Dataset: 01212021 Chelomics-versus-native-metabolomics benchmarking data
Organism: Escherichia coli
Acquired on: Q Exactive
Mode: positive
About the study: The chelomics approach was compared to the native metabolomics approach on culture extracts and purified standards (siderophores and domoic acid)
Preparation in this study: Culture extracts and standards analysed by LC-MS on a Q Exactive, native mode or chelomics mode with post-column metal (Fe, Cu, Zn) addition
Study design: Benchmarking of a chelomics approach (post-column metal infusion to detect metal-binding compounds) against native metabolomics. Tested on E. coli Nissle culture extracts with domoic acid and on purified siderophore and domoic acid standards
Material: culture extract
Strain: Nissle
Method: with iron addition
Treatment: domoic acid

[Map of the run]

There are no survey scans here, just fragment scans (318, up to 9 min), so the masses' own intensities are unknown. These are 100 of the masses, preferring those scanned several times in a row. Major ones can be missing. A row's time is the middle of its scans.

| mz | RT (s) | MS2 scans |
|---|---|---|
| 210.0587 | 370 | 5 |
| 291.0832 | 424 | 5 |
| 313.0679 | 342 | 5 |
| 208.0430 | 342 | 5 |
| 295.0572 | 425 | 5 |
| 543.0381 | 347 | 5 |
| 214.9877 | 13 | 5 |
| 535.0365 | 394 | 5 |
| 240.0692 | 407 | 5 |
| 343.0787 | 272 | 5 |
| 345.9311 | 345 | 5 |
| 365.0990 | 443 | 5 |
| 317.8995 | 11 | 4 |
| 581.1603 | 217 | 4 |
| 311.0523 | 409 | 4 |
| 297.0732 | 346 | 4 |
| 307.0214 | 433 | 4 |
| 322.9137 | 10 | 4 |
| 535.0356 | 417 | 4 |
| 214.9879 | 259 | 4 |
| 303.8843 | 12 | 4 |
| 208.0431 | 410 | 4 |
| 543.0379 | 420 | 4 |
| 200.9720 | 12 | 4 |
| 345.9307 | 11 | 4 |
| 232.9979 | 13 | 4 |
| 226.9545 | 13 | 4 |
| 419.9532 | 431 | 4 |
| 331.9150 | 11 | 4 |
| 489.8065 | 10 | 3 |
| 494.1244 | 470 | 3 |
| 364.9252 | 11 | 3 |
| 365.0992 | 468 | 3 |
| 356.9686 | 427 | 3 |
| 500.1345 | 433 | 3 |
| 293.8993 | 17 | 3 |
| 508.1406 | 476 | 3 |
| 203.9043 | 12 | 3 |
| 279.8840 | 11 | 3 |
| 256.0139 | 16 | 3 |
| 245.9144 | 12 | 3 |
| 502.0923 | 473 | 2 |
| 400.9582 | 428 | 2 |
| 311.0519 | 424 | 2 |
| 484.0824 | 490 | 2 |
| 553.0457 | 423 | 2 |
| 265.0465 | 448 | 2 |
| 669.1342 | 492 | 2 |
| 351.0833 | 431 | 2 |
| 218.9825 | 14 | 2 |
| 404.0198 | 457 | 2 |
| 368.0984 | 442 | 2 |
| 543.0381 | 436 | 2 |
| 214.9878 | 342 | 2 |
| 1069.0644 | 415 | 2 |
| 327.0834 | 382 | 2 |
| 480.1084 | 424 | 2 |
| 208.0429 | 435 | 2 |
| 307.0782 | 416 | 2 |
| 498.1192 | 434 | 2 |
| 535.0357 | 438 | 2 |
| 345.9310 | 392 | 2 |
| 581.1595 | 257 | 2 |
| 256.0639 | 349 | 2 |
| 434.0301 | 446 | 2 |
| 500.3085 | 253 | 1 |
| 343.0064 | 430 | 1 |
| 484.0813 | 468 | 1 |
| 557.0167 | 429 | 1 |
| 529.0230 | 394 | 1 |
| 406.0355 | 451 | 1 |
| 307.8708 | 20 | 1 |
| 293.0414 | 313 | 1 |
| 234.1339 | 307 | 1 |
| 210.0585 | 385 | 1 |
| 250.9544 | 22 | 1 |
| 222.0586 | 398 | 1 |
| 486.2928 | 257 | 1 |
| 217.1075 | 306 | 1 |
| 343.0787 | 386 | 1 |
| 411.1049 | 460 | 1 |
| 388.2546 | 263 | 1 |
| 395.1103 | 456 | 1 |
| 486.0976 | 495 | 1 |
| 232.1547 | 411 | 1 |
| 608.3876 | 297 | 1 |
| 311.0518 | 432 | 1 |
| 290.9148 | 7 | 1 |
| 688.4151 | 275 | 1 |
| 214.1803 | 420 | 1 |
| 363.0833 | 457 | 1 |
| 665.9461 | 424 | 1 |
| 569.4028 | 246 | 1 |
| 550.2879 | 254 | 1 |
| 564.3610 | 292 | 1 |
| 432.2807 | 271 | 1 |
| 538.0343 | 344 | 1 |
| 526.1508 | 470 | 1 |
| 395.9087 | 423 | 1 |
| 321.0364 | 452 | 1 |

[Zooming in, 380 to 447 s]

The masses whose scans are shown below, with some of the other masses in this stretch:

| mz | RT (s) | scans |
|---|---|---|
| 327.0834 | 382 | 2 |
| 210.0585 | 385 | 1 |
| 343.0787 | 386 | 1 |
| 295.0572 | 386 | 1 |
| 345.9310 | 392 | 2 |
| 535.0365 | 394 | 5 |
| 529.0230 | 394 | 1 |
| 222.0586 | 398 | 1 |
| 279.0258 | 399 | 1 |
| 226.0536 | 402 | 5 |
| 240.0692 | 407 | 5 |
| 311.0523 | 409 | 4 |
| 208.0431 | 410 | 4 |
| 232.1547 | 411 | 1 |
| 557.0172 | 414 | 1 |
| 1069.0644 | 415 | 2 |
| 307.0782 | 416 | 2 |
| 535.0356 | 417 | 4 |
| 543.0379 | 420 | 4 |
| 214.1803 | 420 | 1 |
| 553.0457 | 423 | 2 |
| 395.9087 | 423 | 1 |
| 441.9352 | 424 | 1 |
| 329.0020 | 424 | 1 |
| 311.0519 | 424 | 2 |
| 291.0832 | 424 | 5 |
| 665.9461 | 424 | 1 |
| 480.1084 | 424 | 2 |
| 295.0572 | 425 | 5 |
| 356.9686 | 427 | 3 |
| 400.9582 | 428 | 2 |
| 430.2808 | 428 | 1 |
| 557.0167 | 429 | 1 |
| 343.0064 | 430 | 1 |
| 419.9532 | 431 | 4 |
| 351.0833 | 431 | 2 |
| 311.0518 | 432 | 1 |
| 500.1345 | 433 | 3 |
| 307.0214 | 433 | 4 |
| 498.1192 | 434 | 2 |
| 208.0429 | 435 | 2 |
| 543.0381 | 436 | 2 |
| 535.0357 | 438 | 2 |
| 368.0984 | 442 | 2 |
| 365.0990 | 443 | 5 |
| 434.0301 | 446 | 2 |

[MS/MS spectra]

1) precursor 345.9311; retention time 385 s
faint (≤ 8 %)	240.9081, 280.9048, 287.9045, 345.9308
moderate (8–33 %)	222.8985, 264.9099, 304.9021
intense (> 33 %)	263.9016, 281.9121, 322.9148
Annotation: Reads as inorganic or metal-containing ion. Confidence 0.80.

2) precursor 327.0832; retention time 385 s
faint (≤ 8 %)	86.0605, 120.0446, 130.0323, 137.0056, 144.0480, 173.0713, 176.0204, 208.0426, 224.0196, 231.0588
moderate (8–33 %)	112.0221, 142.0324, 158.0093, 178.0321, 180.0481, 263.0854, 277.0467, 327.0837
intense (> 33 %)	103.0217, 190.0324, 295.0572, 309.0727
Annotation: Likely formula C14H18N2O3S2 ([M+H]+, ion C14H19N2O3S2+). Confidence 1.00.
Peaks:
327.0837 C14H19N2O3S2+ precursor
309.0727 C14H17N2O2S2+
295.0572 C13H15N2O2S2+
277.0467 C13H13N2OS2+
263.0854 C13H15N2O2S+
231.0588 C12H11N2OS+
224.0196 C10H10NOS2+
208.0426 C10H10NO2S+
190.0324 C10H8NOS+
180.0481 C9H10NOS+
178.0321 C9H8NOS+
176.0204 C6H10NOS2+
173.0713 C10H9N2O+
158.0093 C6H8NS2+
144.0480 C6H10NOS+
142.0324 C6H8NOS+
137.0056 C7H5OS+
130.0323 C5H8NOS+
120.0446 C7H6NO+
112.0221 C5H6NS+
103.0217 C4H7OS+
86.0605 C4H8NO+
Possible structures for C14H18N2O3S2 [M+H]+ (probability):
COC(O)C1CSC(C2CSC(c3ccccc3O)=N2)N1 (in silico): 20%
none of these: 80%

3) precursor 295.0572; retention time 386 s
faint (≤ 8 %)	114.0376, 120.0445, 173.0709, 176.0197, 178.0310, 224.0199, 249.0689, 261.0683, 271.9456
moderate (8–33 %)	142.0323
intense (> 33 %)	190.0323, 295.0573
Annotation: The ion is C13H15N2O2S2+. Possibly formed in the source. Confidence 0.99.
Peaks:
295.0573 C13H15N2O2S2+ precursor
261.0683 C13H13N2O2S+
224.0199 C10H10NOS2+
190.0323 C10H8NOS+
176.0197 C6H10NOS2+
173.0709 C10H9N2O+
142.0323 C6H8NOS+
114.0376 C5H8NS+

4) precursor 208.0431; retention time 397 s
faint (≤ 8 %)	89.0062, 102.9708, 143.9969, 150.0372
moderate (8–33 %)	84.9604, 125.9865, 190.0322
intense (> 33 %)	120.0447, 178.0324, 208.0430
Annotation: Likely formula C10H9NO2S ([M+H]+, ion C10H10NO2S+). Confidence 0.86.
Peaks:
208.0430 C10H10NO2S+ precursor
190.0322 C10H8NOS+
178.0324 C9H8NOS+
120.0447 C7H6NO+
89.0062 C3H5OS+

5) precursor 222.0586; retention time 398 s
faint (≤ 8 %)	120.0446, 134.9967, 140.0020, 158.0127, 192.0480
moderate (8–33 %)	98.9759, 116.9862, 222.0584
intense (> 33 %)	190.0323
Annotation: Likely calcium adduct ion: CaC5H16N3O2S+. Confidence 0.66.

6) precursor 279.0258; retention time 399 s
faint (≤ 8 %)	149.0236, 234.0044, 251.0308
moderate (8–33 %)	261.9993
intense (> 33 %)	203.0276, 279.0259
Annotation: Likely formula C12H10N2O2S2 ([M+H]+, ion C12H11N2O2S2+). Confidence 0.97.
Peaks:
279.0259 C12H11N2O2S2+ precursor
261.9993 C12H8NO2S2+
251.0308 C11H11N2OS2+
234.0044 C11H8NOS2+
203.0276 C10H7N2OS+
Possible structures for C12H10N2O2S2 [M+H]+ (probability):
Oc1ccccc1-c1nc(C2=NC(O)CS2)cs1 (in silico): 15%
none of these: 85%

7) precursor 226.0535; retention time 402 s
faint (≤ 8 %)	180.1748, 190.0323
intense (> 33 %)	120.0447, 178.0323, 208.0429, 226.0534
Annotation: Likely formula C10H11NO3S ([M+H]+, ion C10H12NO3S+). Confidence 0.96.
Peaks:
226.0534 C10H12NO3S+ precursor
208.0429 C10H10NO2S+
190.0323 C10H8NOS+
178.0323 C9H8NOS+
120.0447 C7H6NO+
Possible structures for C10H11NO3S [M+H]+ (probability):
OCC1N=C(c2ccccc2O)SC1O (in silico): 5%
Oc1ccccc1C1=NC(C(O)O)CS1 (in silico): 4%
OCC1(O)CSC(c2ccccc2O)=N1 (in silico): 3%
none of these: 88%

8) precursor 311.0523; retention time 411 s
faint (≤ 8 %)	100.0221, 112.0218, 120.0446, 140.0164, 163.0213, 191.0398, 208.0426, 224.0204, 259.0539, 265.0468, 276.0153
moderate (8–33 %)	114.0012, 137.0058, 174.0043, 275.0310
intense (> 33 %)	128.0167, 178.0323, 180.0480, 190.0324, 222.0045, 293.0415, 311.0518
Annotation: Tentatively O=C(O)C1CSC(C2CSC(c3ccccc3O)=N2)N1 (C13H14N2O3S2, [M+H]+). Confidence 0.69.
Peaks:
311.0518 C13H15N2O3S2+ precursor
293.0415 C13H13N2O2S2+
276.0153 C13H10NO2S2+
275.0310 C13H11N2OS2+
265.0468 C12H13N2OS2+
222.0045 C10H8NOS2+
190.0324 C10H8NOS+
180.0480 C9H10NOS+
178.0323 C9H8NOS+
174.0043 C6H8NOS2+
140.0164 C6H6NOS+
137.0058 C7H5OS+
128.0167 C5H6NOS+
120.0446 C7H6NO+
114.0012 C4H4NOS+
112.0218 C5H6NS+
Possible structures for C13H14N2O3S2 [M+H]+ (probability):
O=C(O)C1CSC(C2CSC(c3ccccc3O)=N2)N1: 69%
none of these: 31%

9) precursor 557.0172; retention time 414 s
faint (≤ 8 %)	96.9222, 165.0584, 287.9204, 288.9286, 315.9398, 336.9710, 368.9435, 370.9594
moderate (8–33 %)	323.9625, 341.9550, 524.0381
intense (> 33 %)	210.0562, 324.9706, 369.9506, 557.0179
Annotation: Reads as inorganic or metal-containing ion. Confidence 0.80.

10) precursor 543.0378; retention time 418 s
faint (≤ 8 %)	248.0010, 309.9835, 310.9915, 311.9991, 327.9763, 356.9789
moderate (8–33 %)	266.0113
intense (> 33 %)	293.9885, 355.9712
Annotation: Reads as inorganic or metal-containing ion. Confidence 0.80.

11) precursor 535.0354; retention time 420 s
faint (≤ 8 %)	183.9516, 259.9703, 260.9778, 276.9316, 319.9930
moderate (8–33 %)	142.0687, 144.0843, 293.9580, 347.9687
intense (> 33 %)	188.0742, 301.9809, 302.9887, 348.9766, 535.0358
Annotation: Reads as inorganic or metal-containing ion. A better scan would help confirm this. Confidence 0.77.

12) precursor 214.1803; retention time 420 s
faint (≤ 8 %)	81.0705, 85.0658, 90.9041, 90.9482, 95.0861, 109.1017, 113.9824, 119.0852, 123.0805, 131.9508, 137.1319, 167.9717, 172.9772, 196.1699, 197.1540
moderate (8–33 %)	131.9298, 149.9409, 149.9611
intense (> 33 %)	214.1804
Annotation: The ion is C12H24NO2+.

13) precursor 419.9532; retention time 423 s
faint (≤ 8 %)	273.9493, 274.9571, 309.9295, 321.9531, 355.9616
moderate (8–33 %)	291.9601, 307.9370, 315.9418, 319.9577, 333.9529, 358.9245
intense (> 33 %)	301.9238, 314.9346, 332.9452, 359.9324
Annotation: Reads as inorganic or metal-containing ion. Confidence 0.80.

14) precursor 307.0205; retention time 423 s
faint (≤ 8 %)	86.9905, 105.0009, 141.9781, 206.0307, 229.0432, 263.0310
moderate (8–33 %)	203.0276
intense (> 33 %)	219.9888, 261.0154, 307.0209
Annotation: Tentatively O=C(O)C1CSC(c2csc(-c3ccccc3O)n2)=N1 (C13H10N2O3S2, [M+H]+). Confidence 0.55. Likely class: Carboxylic acids and derivatives.
Peaks:
307.0209 C13H11N2O3S2+ precursor
263.0310 C12H11N2OS2+
261.0154 C12H9N2OS2+
229.0432 C12H9N2OS+
219.9888 C10H6NOS2+
203.0276 C10H7N2OS+
141.9781 C5H4NS2+
105.0009 C3H5O2S+
86.9905 C3H3OS+
Possible structures for C13H10N2O3S2 [M+H]+ (probability):
O=C(O)C1CSC(c2csc(-c3ccccc3O)n2)=N1: 55%
C=COc1ccc2nc(C3=NC(C(=O)O)CS3)sc2c1: 6%
O=C(O)C1CSC(C=Cc2nc3ccc(O)cc3s2)=N1: 3%
none of these: 36%

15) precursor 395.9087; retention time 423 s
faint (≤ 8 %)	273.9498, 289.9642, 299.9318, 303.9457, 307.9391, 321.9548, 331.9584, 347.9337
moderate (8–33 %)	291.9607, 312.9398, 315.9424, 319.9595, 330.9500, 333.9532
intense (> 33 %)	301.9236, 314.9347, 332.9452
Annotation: Reads as inorganic or metal-containing ion. Confidence 0.80.

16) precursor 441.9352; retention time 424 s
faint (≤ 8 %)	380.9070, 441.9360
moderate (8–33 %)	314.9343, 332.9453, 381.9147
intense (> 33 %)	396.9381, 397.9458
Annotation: Reads as inorganic or metal-containing ion. Confidence 0.80.

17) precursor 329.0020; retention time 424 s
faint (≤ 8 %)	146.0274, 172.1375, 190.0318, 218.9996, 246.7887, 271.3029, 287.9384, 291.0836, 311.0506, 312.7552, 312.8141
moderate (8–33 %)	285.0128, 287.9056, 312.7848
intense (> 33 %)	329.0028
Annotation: The ion is C13H10N2NaO3S2+. This ion alone may not settle the call.

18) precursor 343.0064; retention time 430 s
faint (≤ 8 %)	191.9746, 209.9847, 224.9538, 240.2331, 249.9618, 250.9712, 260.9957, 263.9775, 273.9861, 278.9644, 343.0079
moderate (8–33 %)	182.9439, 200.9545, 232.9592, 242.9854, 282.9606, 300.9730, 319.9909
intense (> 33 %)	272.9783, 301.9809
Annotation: Reads as inorganic or metal-containing ion. Confidence 0.80.

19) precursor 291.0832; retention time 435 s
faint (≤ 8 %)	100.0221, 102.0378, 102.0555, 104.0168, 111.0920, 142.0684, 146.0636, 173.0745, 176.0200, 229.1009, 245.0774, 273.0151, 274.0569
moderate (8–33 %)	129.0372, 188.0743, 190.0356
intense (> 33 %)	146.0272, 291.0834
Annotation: Ion formula probably C11H19N2O3S2+. Confidence 0.82.
Peaks:
291.0834 C11H19N2O3S2+ precursor
274.0569 C11H16NO3S2+
229.1009 C10H17N2O2S+
190.0356 C7H12NOS2+
188.0743 C8H14NO2S+
176.0200 C6H10NOS2+
173.0745 C7H13N2OS+
146.0636 C6H12NOS+
146.0272 C5H8NO2S+
142.0684 C7H12NS+
129.0372 C6H9OS+
104.0168 C3H6NOS+
102.0555 C4H8NO2+
102.0378 C4H8NS+
100.0221 C4H6NS+

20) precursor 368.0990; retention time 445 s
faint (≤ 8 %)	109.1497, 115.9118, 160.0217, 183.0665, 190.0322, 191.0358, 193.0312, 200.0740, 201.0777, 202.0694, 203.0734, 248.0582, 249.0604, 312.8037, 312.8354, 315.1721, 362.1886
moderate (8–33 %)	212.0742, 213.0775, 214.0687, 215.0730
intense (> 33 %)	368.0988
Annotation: Candidate ion formulas, none certain: C17H22NO4S2+ 0.15. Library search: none.

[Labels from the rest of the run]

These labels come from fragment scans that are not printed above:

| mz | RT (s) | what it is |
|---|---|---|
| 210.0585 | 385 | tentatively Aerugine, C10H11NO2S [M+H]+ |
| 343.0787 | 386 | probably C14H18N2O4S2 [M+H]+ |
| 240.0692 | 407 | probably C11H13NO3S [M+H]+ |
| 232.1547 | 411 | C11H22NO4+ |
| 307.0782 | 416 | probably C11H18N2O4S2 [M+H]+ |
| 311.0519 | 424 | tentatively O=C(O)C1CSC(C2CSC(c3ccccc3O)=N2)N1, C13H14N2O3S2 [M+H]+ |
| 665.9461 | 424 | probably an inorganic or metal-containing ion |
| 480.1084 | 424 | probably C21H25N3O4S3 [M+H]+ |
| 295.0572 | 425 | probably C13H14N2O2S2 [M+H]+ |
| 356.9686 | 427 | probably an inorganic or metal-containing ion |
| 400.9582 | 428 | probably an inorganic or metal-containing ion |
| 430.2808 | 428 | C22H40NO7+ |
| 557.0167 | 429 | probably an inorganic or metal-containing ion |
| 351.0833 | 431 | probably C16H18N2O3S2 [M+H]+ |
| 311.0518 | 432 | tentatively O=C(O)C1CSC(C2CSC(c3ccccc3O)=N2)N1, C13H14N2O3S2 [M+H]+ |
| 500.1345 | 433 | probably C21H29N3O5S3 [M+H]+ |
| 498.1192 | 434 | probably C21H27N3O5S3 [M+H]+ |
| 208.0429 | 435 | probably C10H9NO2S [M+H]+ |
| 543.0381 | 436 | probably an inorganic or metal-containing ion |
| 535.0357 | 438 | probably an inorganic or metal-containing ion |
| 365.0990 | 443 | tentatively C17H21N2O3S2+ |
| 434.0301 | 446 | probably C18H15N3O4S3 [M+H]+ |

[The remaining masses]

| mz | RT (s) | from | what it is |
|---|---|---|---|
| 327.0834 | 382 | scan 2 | probably C14H18N2O3S2 [M+H]+ |
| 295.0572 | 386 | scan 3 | C13H15N2O2S2+ |
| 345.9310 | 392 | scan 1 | probably an inorganic or metal-containing ion |
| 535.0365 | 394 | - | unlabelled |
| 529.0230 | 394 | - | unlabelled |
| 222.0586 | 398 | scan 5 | probably a calcium adduct ion |
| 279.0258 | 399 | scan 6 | probably C12H10N2O2S2 [M+H]+ |
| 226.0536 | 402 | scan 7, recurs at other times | probably C10H11NO3S [M+H]+ (perhaps background, or a peak's tail) |
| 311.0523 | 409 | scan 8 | tentatively O=C(O)C1CSC(C2CSC(c3ccccc3O)=N2)N1, C13H14N2O3S2 [M+H]+ |
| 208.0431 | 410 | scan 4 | probably C10H9NO2S [M+H]+ |
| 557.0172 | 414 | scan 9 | probably an inorganic or metal-containing ion |
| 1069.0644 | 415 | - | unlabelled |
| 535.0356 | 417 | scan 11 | probably an inorganic or metal-containing ion |
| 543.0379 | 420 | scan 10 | probably an inorganic or metal-containing ion |
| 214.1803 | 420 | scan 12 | probably C12H24NO2+ |
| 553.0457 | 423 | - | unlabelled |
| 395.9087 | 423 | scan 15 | probably an inorganic or metal-containing ion |
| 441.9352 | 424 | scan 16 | probably an inorganic or metal-containing ion |
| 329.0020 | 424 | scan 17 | probably C13H10N2NaO3S2+ |
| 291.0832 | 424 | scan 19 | tentatively C11H19N2O3S2+ |
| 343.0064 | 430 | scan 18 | probably an inorganic or metal-containing ion |
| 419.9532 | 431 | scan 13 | probably an inorganic or metal-containing ion |
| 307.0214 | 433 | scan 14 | tentatively O=C(O)C1CSC(c2csc(-c3ccccc3O)n2)=N1, C13H10N2O3S2 [M+H]+ |
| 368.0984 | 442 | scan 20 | unlabelled |